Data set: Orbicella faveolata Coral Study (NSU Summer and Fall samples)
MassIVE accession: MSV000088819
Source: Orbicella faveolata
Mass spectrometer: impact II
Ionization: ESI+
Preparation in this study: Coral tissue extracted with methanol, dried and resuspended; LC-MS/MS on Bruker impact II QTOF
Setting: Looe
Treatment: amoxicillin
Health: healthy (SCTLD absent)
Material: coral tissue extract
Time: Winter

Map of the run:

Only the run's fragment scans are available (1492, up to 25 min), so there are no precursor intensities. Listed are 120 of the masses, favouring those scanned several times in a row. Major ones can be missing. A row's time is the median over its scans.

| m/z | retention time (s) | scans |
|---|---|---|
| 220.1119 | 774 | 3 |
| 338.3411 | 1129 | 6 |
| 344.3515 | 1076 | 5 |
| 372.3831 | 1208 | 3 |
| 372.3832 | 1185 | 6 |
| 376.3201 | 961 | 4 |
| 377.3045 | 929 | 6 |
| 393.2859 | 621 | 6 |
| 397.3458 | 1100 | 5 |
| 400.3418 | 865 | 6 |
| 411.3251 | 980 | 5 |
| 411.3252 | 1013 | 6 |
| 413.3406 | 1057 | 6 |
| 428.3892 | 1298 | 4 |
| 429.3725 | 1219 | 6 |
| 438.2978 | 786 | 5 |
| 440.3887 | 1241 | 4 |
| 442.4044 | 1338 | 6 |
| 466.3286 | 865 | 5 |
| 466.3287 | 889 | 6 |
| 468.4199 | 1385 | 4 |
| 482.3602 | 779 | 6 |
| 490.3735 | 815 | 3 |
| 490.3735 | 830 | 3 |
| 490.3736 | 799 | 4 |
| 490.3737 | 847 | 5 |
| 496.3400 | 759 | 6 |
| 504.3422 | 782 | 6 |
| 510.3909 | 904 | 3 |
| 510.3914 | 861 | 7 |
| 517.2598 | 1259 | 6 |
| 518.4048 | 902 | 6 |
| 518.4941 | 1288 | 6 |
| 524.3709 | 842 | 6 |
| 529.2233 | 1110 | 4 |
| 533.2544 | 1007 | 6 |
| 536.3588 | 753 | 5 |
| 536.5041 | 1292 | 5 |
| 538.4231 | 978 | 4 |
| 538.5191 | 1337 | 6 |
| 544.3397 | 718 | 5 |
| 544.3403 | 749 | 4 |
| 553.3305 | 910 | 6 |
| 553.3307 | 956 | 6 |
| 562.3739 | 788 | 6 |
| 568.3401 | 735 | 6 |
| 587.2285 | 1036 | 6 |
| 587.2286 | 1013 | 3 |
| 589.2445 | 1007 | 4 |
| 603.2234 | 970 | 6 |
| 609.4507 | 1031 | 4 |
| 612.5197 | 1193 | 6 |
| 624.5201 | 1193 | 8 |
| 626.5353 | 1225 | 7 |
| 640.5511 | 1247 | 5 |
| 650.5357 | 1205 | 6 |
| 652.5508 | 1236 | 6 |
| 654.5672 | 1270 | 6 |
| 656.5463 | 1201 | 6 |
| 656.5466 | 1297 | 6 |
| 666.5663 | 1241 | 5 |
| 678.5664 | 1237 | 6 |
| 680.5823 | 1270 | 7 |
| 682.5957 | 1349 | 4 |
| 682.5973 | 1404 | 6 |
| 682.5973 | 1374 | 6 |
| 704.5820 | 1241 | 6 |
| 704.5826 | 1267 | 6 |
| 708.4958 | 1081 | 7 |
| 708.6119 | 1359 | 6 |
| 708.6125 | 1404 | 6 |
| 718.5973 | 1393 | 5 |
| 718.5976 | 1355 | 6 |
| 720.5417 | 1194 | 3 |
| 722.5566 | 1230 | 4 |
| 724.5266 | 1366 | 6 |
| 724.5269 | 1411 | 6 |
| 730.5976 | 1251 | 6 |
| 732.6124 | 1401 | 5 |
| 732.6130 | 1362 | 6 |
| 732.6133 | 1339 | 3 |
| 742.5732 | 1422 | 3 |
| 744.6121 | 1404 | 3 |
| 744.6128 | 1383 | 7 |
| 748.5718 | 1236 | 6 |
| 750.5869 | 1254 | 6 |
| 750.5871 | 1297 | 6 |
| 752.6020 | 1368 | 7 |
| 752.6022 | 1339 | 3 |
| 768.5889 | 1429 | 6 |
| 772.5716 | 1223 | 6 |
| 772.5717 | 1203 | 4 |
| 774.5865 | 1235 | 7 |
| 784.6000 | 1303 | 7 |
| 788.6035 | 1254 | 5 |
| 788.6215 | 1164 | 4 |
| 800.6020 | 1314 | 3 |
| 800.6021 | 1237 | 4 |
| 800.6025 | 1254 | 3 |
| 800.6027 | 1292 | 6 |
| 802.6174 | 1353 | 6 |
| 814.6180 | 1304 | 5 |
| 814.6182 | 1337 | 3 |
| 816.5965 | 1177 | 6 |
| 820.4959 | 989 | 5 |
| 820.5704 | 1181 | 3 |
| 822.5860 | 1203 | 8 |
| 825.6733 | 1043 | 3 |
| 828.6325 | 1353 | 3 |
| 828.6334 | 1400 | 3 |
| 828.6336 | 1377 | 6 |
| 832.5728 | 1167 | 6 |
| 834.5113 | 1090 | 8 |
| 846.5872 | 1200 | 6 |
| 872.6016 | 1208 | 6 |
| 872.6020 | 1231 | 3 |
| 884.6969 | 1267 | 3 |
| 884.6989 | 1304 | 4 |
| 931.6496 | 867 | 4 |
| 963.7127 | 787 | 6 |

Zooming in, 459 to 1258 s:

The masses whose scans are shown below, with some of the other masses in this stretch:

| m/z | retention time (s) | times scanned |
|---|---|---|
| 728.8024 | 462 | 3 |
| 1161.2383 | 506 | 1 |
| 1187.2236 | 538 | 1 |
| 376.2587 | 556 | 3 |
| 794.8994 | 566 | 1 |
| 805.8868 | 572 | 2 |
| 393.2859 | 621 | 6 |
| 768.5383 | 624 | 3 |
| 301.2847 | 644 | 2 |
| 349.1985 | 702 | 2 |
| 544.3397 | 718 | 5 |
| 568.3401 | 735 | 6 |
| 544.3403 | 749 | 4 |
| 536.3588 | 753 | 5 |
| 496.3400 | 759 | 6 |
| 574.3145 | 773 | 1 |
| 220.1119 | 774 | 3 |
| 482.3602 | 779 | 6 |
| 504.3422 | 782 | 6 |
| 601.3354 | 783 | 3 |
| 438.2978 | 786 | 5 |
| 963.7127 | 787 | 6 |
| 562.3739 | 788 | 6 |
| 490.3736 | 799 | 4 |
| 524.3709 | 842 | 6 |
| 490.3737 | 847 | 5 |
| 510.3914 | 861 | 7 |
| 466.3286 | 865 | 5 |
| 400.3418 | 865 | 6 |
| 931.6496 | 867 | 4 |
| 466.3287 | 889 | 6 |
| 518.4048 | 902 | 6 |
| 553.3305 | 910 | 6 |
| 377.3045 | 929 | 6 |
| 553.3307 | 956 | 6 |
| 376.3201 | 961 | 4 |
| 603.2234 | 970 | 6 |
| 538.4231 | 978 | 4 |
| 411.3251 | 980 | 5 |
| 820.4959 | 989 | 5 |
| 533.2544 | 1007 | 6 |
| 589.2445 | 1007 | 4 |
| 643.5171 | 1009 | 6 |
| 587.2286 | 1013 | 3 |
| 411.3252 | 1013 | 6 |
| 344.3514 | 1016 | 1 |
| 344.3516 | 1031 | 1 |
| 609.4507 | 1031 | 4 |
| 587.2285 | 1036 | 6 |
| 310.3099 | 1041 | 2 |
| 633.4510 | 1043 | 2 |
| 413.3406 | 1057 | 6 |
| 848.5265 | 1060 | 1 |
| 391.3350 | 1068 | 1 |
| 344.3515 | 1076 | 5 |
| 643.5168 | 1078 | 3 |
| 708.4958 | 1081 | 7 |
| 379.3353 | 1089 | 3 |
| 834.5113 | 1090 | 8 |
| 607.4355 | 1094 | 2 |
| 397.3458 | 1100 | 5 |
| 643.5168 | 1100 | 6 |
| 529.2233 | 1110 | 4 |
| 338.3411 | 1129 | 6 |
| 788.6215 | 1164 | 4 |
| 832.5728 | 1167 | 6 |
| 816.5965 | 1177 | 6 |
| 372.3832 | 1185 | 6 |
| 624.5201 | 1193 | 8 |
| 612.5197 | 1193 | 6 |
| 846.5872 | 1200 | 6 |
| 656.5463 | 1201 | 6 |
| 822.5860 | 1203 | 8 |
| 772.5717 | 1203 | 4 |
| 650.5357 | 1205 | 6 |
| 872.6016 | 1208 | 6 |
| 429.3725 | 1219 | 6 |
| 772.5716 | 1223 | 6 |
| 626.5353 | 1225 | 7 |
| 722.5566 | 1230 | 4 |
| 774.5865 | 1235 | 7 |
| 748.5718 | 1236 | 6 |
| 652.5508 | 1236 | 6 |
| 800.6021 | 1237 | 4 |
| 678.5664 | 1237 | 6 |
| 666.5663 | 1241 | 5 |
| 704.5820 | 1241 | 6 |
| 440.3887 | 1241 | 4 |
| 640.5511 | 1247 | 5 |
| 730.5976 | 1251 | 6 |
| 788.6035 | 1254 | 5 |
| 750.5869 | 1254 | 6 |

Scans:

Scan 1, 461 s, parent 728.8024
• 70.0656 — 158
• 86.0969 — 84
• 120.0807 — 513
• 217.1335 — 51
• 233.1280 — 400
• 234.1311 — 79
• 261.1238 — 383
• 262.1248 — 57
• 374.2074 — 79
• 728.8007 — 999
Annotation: Fragments with one fitting formula: 120.0807 C8H10N+, 86.0969 C5H12N+, 70.0656 C4H8N+. No formula scored well. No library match.

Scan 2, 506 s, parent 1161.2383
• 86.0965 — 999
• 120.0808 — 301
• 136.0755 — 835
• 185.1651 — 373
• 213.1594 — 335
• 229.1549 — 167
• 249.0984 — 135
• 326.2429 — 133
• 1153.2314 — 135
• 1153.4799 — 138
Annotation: Fragments with one fitting formula: 136.0755 C8H10NO+, 120.0808 C8H10N+, 86.0965 C5H12N+. No formula scored well. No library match.

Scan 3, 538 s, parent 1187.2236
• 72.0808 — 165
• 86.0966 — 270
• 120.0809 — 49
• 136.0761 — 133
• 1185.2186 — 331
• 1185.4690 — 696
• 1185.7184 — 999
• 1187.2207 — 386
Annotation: Fragments with one fitting formula: 136.0761 C8H10NO+, 86.0966 C5H12N+, 72.0808 C4H10N+. No formula scored well. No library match.

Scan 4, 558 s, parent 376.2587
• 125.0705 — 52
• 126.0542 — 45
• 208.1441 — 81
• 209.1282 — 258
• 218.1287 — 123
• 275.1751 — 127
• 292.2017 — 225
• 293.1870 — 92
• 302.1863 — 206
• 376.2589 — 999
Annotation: Likely CC(C)(C)C(=O)Nc1cc(NC(=O)C(C)(C)C)cc(NC(=O)C(C)(C)C)c1 (C21H33N3O3, [M+H]+). Confidence 0.71. Class: Benzene and substituted derivatives.
Assigned peaks: 125.0705 C6H9N2O+ | 126.0542 C6H8NO2+ | 208.1441 C11H18N3O+ | 209.1282 C11H17N2O2+ | 218.1287 C12H16N3O+ | 275.1751 C16H23N2O2+ (*c1cc(NC(=O)C(C)(C)C)cc(NC(=O)C(C)(C)C)c1) | 292.2017 C16H26N3O2+ (*Nc1cc(NC(=O)C(C)(C)C)cc(NC(=O)C(C)(C)C)c1) | 302.1863 C17H24N3O2+ | 376.2589 C21H34N3O3+ (precursor)
Candidates for C21H33N3O3 [M+H]+, with the chance of each: CC(C)(C)C(=O)Nc1cc(NC(=O)C(C)(C)C)cc(NC(=O)C(C)(C)C)c1 0.71 | none of these 0.29

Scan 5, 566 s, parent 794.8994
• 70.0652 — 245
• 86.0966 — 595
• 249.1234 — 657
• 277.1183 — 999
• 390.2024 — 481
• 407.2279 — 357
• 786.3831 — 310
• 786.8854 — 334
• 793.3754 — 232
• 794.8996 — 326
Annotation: Fragments with one fitting formula: 86.0966 C5H12N+, 70.0652 C4H8N+. No formula scored well. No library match.

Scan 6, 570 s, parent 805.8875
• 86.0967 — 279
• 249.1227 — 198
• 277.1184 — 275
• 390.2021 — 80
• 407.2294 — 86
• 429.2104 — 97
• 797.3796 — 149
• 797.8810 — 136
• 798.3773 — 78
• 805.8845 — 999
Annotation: Fragments with one fitting formula: 86.0967 C5H12N+. No formula scored well. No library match.

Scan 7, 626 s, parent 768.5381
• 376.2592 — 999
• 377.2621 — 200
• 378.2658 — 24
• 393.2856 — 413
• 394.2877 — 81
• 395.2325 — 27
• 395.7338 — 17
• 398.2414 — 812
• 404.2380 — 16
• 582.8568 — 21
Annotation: [2M+NH4]+ of C21H33N3O3; best candidate, uncertain: CC(C)(C)C(=O)Nc1cc(NC(=O)C(C)(C)C)cc(NC(=O)C(C)(C)C)c1. This ion alone may not settle the call. Confidence 0.62.
Assigned peaks: 376.2592 C21H34N3O3+ | 393.2856 C21H37N4O3+

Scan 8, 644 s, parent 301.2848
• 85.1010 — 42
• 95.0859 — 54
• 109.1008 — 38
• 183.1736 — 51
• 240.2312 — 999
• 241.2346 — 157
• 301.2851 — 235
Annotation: [M+H]+ of C17H36N2O2; probably lauramidopropyl dimethylamine oxide, CCCCCCCCCCCC(=O)NCCC[N+](C)(C)[O-] or a near isomer. Confidence 0.76. Class: Fatty Acyls.
Assigned peaks: 85.1010 C6H13+ | 95.0859 C7H11+ | 183.1736 C12H23O+ | 240.2312 C15H30NO+ | 301.2851 C17H37N2O2+ (precursor)

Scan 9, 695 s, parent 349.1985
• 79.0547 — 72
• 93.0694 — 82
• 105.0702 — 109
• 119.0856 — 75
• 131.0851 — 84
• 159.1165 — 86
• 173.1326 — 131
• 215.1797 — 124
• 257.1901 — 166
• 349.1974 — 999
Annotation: Best ion formula, uncertain: C18H30NaO5+. A better scan would help confirm this. Confidence 0.73.
Assigned peaks: 79.0547 C6H7+ | 93.0694 C7H9+ | 105.0702 C8H9+ | 119.0856 C9H11+ | 131.0851 C10H11+ | 159.1165 C12H15+ | 173.1326 C13H17+ | 215.1797 C16H23+ | 257.1901 C18H25O+ | 349.1974 C18H30NaO5+ (precursor)

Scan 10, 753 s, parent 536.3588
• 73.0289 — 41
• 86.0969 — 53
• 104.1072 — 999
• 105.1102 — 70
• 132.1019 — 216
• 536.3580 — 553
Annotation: [M+H]+ of C30H49NO7; a weak lead is LDGCC 20:5, CCC=CCC=CCC=CCC=CCC=CCCCC(=O)OCC(O)COC(OCC[N+](C)(C)C)C(=O)[O-] or something close to it. A better scan would help confirm this. Confidence 0.68.
Assigned peaks: 73.0289 C3H5O2+ | 86.0969 C5H12N+ | 104.1072 C5H14NO+ | 132.1019 C6H14NO2+ | 536.3580 C30H50NO7+ (precursor)

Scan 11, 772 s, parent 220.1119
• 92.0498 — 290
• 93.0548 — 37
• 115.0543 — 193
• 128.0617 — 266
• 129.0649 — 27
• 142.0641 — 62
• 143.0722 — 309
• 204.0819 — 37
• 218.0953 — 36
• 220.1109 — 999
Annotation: Likely N-phenyl-2H-naphthalen-1-imine, C1=Cc2ccccc2C(=Nc2ccccc2)C1 (C16H13N, [M+H]+). Confidence 0.72. Class: Naphthalenes.
Assigned peaks: 92.0498 C6H6N+ | 115.0543 C9H7+ | 128.0617 C10H8+• | 142.0641 C10H8N+ (*N=C1CC=Cc2ccccc21) | 143.0722 C10H9N+• | 220.1109 C16H14N+ (precursor)
Candidates for C16H13N [M+H]+, with the chance of each: N-phenyl-2H-naphthalen-1-imine, C1=Cc2ccccc2C(=Nc2ccccc2)C1 0.72 | N-phenyl-1H-naphthalen-2-imine, C1=Cc2ccccc2CC1=Nc1ccccc1 0.06 | none of these 0.22

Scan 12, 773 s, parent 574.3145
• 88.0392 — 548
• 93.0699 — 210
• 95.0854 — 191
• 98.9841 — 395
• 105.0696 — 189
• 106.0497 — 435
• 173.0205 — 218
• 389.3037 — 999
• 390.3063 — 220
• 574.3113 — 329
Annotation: A weak lead: LPS 22:4, C28H48NO9P, [M+H]+. Confidence 0.66.
Assigned peaks: 88.0392 C3H6NO2+ | 93.0699 C7H9+ | 95.0854 C7H11+ | 98.9841 H4O4P+ | 105.0696 C8H9+ | 106.0497 C3H8NO3+ | 173.0205 C3H10O6P+ | 389.3037 C25H41O3+ | 574.3113 C28H49NO9P+ (precursor)

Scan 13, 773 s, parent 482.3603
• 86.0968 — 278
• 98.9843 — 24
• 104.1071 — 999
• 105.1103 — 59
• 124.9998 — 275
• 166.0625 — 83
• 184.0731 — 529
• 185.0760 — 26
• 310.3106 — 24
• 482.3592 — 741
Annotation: LPC O-16:0, C24H52NO6P, [M+H]+ (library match). (ether lysophosphatidylcholine).
Assigned peaks: 86.0968 C5H12N+ | 98.9843 H4O4P+ | 104.1071 C5H14NO+ | 124.9998 C2H6O4P+ | 166.0625 C5H13NO3P+ | 482.3592 C24H53NO6P+ (precursor)

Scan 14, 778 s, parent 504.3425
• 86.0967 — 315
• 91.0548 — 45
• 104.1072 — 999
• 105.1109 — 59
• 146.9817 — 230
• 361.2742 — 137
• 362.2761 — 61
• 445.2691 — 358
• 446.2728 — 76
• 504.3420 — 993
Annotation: Elutes with scan 13, and the two masses fit one molecule, C24H52NO6P, as [M+H]+ there and [M+Na]+ here. A weak lead: LPC O-16:0, C24H52NO6P, [M+Na]+. Confidence 0.59.
Assigned peaks: 86.0967 C5H12N+ | 91.0548 C7H7+ | 104.1072 C5H14NO+ | 146.9817 C2H5NaO4P+ | 361.2742 C23H37O3+ | 445.2691 C21H43NaO6P+ | 504.3420 C24H52NNaO6P+ (precursor)

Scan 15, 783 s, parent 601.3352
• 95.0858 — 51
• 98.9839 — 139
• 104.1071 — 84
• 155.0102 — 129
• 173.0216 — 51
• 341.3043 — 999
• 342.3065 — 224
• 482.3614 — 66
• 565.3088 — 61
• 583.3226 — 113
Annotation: Probably LPI 18:0, C27H53O12P, as [M+H]+. Confidence 0.75.
Assigned peaks: 95.0858 C7H11+ | 98.9839 H4O4P+ | 155.0102 C3H8O5P+ | 173.0216 C3H10O6P+ | 341.3043 C21H41O3+ | 583.3226 C27H52O11P+

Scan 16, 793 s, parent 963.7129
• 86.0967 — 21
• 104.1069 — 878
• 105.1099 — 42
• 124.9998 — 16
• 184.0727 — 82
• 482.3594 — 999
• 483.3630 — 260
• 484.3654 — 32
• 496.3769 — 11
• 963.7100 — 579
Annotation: Best ion formula, uncertain: C48H105N2O12P2+. Confidence 0.89. Class: Glycerophospholipids.
Assigned peaks: 104.1069 C5H14NO+ | 482.3594 C24H53NO6P+ | 963.7100 C48H105N2O12P2+ (precursor)

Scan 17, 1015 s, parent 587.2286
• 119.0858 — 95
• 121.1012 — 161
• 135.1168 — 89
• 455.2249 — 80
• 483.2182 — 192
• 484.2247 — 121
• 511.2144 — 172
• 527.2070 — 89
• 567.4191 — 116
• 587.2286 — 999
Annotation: Best ion formula, uncertain: C35H31N4O5+. Confidence 0.59.
Assigned peaks: 119.0858 C9H11+ | 121.1012 C9H13+ | 135.1168 C10H15+ | 455.2249 C33H29NO+• | 483.2182 C32H27N4O+ | 527.2070 C33H27N4O3+ | 587.2286 C35H31N4O5+ (precursor)
Candidates for C35H30N4O5 [M+H]+, with the chance of each: C=CC1=C(C)c2cc3[nH]c(cc4nc(c5c6[nH]c(cc1n2)c(C)c6C(=O)C5C(=O)OC)C(C=CC(=O)O)=C4C)c(C)c3C=C 0.11 | C=CC1=C(C)c2cc3[nH]c(cc4nc(c5c6[nH]c(cc1n2)c(C)c6C(=O)C5C(=O)OC)C(C=CC1OO1)=C4C)c(C)c3C=C 0.04 | none of these 0.85

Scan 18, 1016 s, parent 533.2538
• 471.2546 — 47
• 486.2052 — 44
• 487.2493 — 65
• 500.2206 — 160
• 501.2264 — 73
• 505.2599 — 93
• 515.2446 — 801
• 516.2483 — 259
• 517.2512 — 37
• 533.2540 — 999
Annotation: Ion C33H33N4O3+, likely [M+H]+ of C33H32N4O3; structure open. Confidence 0.77. Class: Tetrapyrroles and derivatives.
Assigned peaks: 471.2546 C32H31N4+ | 487.2493 C32H31N4O+ | 500.2206 C32H28N4O2+• | 505.2599 C32H33N4O2+ | 515.2446 C33H31N4O2+ | 533.2540 C33H33N4O3+ (precursor)

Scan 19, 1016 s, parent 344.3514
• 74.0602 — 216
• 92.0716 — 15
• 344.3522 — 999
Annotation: Ion C21H46NO2+, likely [M+H]+ of C21H45NO2; structure open. Confidence 0.99.
Assigned peaks: 74.0602 C3H8NO+ | 344.3522 C21H46NO2+ (precursor)
Candidates for C21H45NO2 [M+H]+, with the chance of each: 1-amino-3-octadecoxypropan-2-ol, CCCCCCCCCCCCCCCCCCOCC(O)CN 0.11 | 2-amino-3-octadecoxypropan-1-ol, CCCCCCCCCCCCCCCCCCOCC(N)CO 0.04 | none of these 0.85

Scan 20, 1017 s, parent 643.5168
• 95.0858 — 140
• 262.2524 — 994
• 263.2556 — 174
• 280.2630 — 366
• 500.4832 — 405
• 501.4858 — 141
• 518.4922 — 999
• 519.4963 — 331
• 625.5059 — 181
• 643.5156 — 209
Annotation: Ion C36H72N2O5P+, likely [M+H]+ of C36H71N2O5P; structure open. Confidence 0.70.
Assigned peaks: 95.0858 C7H11+ | 262.2524 C18H32N+ | 280.2630 C18H34NO+ | 500.4832 C34H62NO+ | 518.4922 C34H64NO2+ | 625.5059 C36H70N2O4P+ | 643.5156 C36H72N2O5P+ (precursor)
Candidates for C36H71N2O5P [M+H]+, with the chance of each: CCCCCCCCCC=CCCC=CC(O)C(COP(=O)(O)CCN)NC(=O)CCCCCCCCCCCCCCC 0.56 | none of these 0.44

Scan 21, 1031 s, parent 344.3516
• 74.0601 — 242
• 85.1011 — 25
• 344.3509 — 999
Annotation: Ion C21H46NO2+, likely [M+H]+ of C21H45NO2; structure open. Confidence 0.99.
Assigned peaks: 74.0601 C3H8NO+ | 85.1011 C6H13+ | 344.3509 C21H46NO2+ (precursor)
Candidates for C21H45NO2 [M+H]+, with the chance of each: 1-amino-3-octadecoxypropan-2-ol, CCCCCCCCCCCCCCCCCCOCC(O)CN 0.11 | 2-amino-3-octadecoxypropan-1-ol, CCCCCCCCCCCCCCCCCCOCC(N)CO 0.04 | none of these 0.85

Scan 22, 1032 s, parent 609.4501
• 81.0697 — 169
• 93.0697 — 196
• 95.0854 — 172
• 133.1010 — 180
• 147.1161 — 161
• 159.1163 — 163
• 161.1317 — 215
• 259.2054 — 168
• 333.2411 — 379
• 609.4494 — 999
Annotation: Best ion formula, uncertain: C39H61O5+.
Assigned peaks: 81.0697 C6H9+ | 93.0697 C7H9+ | 95.0854 C7H11+ | 133.1010 C10H13+ | 147.1161 C11H15+ | 159.1163 C12H15+ | 161.1317 C12H17+ | 259.2054 C18H27O+ | 333.2411 C21H33O3+ | 609.4494 C39H61O5+ (precursor)

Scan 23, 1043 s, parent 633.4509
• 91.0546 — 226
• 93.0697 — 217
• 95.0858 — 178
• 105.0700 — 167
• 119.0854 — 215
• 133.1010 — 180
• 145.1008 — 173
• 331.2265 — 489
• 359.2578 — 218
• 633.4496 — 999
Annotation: Best ion formula, uncertain: C41H61O5+.
Assigned peaks: 91.0546 C7H7+ | 93.0697 C7H9+ | 95.0858 C7H11+ | 105.0700 C8H9+ | 119.0854 C9H11+ | 133.1010 C10H13+ | 145.1008 C11H13+ | 331.2265 C21H31O3+ | 359.2578 C23H35O3+ | 633.4496 C41H61O5+ (precursor)

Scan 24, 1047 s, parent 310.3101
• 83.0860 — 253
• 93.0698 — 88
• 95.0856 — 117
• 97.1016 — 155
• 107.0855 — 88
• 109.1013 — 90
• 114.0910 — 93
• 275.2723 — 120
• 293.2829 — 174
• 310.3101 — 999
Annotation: Ion C20H40NO+, likely [M+H]+ of C20H39NO; structure open. Confidence 0.81.
Assigned peaks: 83.0860 C6H11+ | 93.0698 C7H9+ | 95.0856 C7H11+ | 97.1016 C7H13+ | 107.0855 C8H11+ | 109.1013 C8H13+ | 114.0910 C6H12NO+ | 275.2723 C20H35+ | 293.2829 C20H37O+ | 310.3101 C20H40NO+ (precursor)

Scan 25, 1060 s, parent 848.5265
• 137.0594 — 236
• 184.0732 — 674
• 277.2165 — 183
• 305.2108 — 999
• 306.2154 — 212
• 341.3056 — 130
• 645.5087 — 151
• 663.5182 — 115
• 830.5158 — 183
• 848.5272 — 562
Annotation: Neutral losses: H2O to 830.5158. No formula scored well. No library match.

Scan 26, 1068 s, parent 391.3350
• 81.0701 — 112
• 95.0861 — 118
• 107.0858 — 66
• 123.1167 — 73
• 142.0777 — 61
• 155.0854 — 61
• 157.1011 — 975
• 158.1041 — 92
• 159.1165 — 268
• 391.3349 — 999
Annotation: Best ion formula, uncertain: C29H43+. This ion alone may not settle the call. Confidence 0.71.
Assigned peaks: 81.0701 C6H9+ | 95.0861 C7H11+ | 107.0858 C8H11+ | 123.1167 C9H15+ | 155.0854 C12H11+ | 157.1011 C12H13+ | 159.1165 C12H15+ | 391.3349 C29H43+ (precursor)

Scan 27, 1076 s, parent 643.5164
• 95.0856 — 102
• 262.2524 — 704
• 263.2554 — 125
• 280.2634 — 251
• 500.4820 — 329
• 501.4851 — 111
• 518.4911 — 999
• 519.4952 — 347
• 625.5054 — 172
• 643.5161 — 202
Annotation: Ion C36H72N2O5P+, likely [M+H]+ of C36H71N2O5P; structure open. Confidence 0.70.
Assigned peaks: 95.0856 C7H11+ | 262.2524 C18H32N+ | 280.2634 C18H34NO+ | 500.4820 C34H62NO+ | 518.4911 C34H64NO2+ | 625.5054 C36H70N2O4P+ | 643.5161 C36H72N2O5P+ (precursor)
Candidates for C36H71N2O5P [M+H]+, with the chance of each: CCCCCCCCCC=CCCC=CC(O)C(COP(=O)(O)CCN)NC(=O)CCCCCCCCCCCCCCC 0.56 | none of these 0.44

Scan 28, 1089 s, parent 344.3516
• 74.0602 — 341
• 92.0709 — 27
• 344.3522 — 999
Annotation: Ion C21H46NO2+, likely [M+H]+ of C21H45NO2; structure open. Confidence 0.99.
Assigned peaks: 74.0602 C3H8NO+ | 92.0709 C3H10NO2+ | 344.3522 C21H46NO2+ (precursor)
Candidates for C21H45NO2 [M+H]+, with the chance of each: 1-amino-3-octadecoxypropan-2-ol, CCCCCCCCCCCCCCCCCCOCC(O)CN 0.11 | 2-amino-3-octadecoxypropan-1-ol, CCCCCCCCCCCCCCCCCCOCC(N)CO 0.04 | none of these 0.85

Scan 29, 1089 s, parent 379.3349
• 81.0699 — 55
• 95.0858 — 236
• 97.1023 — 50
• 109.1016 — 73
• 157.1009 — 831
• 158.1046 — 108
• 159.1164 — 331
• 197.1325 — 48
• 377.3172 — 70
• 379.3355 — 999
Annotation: Best ion formula, uncertain: C28H43+. Confidence 0.77.
Assigned peaks: 81.0699 C6H9+ | 95.0858 C7H11+ | 109.1016 C8H13+ | 157.1009 C12H13+ | 159.1164 C12H15+ | 197.1325 C15H17+ | 379.3355 C28H43+ (precursor)
Candidates, with the chance of each: Cc1c2c(cc3c1CCC1(C)C3CCC1C(C)CCC(C)C(C)C)CC(O)CC2 as [M+H-H2O]+ 0.07 | Cc1c2c(cc3c1CCC1(C)C3CCC1C(C)CCC(C)C(C)C)CCC=C2 as [M+H]+ 0.06 | none of these 0.87

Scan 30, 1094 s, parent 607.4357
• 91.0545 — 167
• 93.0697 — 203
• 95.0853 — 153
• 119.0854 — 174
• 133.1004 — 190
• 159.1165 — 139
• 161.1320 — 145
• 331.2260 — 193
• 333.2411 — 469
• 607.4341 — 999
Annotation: Best ion formula, uncertain: C39H59O5+.
Assigned peaks: 91.0545 C7H7+ | 93.0697 C7H9+ | 95.0853 C7H11+ | 119.0854 C9H11+ | 133.1004 C10H13+ | 159.1165 C12H15+ | 161.1320 C12H17+ | 331.2260 C21H31O3+ | 333.2411 C21H33O3+ | 607.4341 C39H59O5+ (precursor)

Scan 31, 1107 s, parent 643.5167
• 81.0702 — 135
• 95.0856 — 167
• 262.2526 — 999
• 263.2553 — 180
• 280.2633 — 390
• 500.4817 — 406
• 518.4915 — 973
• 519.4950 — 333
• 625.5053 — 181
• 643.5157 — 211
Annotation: Ion C36H72N2O5P+, likely [M+H]+ of C36H71N2O5P; structure open. Confidence 0.70.
Assigned peaks: 81.0702 C6H9+ | 95.0856 C7H11+ | 262.2526 C18H32N+ | 280.2633 C18H34NO+ | 500.4817 C34H62NO+ | 518.4915 C34H64NO2+ | 625.5053 C36H70N2O4P+ | 643.5157 C36H72N2O5P+ (precursor)
Candidates for C36H71N2O5P [M+H]+, with the chance of each: CCCCCCCCCC=CCCC=CC(O)C(COP(=O)(O)CCN)NC(=O)CCCCCCCCCCCCCCC 0.56 | none of these 0.44

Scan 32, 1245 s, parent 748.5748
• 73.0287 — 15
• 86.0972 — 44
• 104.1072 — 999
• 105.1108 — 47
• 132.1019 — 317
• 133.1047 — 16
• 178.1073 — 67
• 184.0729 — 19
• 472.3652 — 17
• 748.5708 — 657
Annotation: Best ion formula, uncertain: C44H78NO8+.
Assigned peaks: 86.0972 C5H12N+ | 104.1072 C5H14NO+ | 132.1019 C6H14NO2+ | 178.1073 C7H16NO4+ | 748.5708 C44H78NO8+ (precursor)

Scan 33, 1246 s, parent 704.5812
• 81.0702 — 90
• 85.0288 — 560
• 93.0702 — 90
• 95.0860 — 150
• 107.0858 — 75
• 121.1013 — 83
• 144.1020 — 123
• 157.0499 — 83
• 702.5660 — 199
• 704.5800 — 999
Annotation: The ion is best explained as C43H78NO6+.
Assigned peaks: 81.0702 C6H9+ | 85.0288 C4H5O2+ | 93.0702 C7H9+ | 95.0860 C7H11+ | 107.0858 C8H11+ | 121.1013 C9H13+ | 157.0499 C7H9O4+ | 704.5800 C43H78NO6+ (precursor)

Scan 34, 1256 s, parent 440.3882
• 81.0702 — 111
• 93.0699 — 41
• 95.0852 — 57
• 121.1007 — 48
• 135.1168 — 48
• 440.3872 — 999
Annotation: Best ion formula, uncertain: C30H50NO+. Confidence 0.59.
Assigned peaks: 81.0702 C6H9+ | 93.0699 C7H9+ | 95.0852 C7H11+ | 121.1007 C9H13+ | 135.1168 C10H15+ | 440.3872 C30H50NO+ (precursor)

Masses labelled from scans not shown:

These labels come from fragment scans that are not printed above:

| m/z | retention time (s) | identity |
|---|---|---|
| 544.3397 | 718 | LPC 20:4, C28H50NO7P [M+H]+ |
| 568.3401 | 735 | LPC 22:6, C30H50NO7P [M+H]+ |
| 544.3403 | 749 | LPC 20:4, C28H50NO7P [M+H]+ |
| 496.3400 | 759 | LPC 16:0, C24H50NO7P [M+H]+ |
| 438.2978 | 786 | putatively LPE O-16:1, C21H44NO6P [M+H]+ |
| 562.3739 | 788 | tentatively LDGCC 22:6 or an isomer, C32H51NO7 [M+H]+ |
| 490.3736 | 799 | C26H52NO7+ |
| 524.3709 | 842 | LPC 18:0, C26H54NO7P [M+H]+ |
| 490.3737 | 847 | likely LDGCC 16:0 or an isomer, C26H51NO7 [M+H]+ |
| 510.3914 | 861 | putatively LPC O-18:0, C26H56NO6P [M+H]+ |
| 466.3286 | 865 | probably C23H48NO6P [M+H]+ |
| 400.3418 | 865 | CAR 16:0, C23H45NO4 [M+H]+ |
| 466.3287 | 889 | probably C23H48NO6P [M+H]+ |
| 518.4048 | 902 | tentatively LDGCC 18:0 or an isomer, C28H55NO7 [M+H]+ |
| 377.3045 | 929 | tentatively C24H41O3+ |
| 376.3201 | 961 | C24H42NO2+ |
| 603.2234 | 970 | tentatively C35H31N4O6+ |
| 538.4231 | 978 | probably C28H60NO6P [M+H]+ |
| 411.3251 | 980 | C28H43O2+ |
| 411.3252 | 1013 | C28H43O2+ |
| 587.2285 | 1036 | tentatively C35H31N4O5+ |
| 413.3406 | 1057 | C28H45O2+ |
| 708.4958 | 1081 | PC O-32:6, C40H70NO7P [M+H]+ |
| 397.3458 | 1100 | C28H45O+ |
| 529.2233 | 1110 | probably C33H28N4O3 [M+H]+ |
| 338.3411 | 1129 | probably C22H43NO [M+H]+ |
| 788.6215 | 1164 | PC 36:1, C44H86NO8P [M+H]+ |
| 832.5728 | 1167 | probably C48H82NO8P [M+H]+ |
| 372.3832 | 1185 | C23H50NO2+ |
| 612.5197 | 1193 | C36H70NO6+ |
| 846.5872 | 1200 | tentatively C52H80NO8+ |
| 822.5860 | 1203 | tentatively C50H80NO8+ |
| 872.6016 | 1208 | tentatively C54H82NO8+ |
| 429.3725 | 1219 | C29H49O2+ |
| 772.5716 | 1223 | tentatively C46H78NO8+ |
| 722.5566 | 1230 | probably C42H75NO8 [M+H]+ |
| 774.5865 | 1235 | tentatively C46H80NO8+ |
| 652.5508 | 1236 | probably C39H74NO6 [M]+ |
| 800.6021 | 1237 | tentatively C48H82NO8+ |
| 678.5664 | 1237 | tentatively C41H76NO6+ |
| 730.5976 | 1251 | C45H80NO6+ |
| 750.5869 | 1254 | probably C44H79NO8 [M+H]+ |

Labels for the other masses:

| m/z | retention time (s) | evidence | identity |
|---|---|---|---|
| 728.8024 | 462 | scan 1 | no label |
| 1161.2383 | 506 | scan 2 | no label |
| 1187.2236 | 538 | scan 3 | no label |
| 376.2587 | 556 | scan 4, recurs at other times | likely CC(C)(C)C(=O)Nc1cc(NC(=O)C(C)(C)C)cc(NC(=O)C(C)(C)C)c1, C21H33N3O3 [M+H]+, usually a lab contaminant (perhaps background, or a peak's tail) |
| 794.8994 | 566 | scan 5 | no label |
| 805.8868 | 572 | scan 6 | no label |
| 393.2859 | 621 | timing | probably [M+NH4]+ of the molecule that gives 768.5383 (C21H33N3O3), usually a lab contaminant |
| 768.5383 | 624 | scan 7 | tentatively CC(C)(C)C(=O)Nc1cc(NC(=O)C(C)(C)C)cc(NC(=O)C(C)(C)C)c1, C21H33N3O3 [2M+NH4]+, usually a lab contaminant |
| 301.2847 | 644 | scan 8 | likely lauramidopropyl dimethylamine oxide or an isomer, C17H36N2O2 [M+H]+, usually a lab contaminant |
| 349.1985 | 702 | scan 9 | tentatively C18H30NaO5+ |
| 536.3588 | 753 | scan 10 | tentatively LDGCC 20:5 or an isomer, C30H49NO7 [M+H]+ |
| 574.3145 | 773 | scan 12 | tentatively LPS 22:4, C28H48NO9P [M+H]+ |
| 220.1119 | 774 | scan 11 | likely N-phenyl-2H-naphthalen-1-imine, C16H13N [M+H]+ |
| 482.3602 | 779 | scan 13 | putatively LPC O-16:0, C24H52NO6P [M+H]+ |
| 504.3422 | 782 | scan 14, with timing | probably [M+Na]+ of the molecule that gives 482.3602 (putatively LPC O-16:0) |
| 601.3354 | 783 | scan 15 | likely LPI 18:0, C27H53O12P [M+H]+ |
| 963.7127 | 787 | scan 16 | tentatively C48H105N2O12P2+ |
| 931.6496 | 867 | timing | probably [2M+H]+ of the molecule that gives 466.3286 (C23H48NO6P) |
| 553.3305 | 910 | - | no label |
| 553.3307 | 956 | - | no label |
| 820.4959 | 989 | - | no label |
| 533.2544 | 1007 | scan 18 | probably C33H32N4O3 [M+H]+ |
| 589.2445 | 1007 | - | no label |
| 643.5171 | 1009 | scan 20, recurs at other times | probably C36H71N2O5P [M+H]+ (perhaps background, or a peak's tail) |
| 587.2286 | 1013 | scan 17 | tentatively C35H31N4O5+ |
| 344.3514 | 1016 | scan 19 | probably C21H45NO2 [M+H]+ |
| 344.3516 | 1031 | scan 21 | probably C21H45NO2 [M+H]+ |
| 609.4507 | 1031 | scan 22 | tentatively C39H61O5+ |
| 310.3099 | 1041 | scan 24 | probably C20H39NO [M+H]+ |
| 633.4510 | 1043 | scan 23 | tentatively C41H61O5+ |
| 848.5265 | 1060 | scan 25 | no label |
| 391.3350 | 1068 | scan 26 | tentatively C29H43+ |
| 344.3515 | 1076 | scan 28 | probably C21H45NO2 [M+H]+ |
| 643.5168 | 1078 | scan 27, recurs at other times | probably C36H71N2O5P [M+H]+ (perhaps background, or a peak's tail) |
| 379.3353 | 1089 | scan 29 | tentatively C28H43+ |
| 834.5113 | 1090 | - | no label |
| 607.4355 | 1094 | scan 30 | tentatively C39H59O5+ |
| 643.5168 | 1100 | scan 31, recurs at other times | probably C36H71N2O5P [M+H]+ (perhaps background, or a peak's tail) |
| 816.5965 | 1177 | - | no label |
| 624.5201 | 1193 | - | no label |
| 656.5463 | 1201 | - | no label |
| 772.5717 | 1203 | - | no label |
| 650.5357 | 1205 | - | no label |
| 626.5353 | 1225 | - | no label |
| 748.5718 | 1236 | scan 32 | tentatively C44H78NO8+ |
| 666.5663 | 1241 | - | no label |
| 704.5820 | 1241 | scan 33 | C43H78NO6+ |
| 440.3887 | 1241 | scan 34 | tentatively C30H50NO+ |
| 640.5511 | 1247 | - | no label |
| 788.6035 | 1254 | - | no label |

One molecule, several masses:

- At 624 s, 2 masses probably come from one molecule, tentatively CC(C)(C)C(=O)Nc1cc(NC(=O)C(C)(C)C)cc(NC(=O)C(C)(C)C)c1 (C21H33N3O3), usually a lab contaminant: 768.5383 [2M+NH4]+ and 393.2859 [M+NH4]+.
- At 779 s, 2 masses probably come from one molecule, putatively LPC O-16:0 (C24H52NO6P): 482.3602 [M+H]+ and 504.3422 [M+Na]+.
- At 865 s, 2 masses probably come from one molecule, C23H48NO6P: 466.3286 [M+H]+ and 931.6496 [2M+H]+.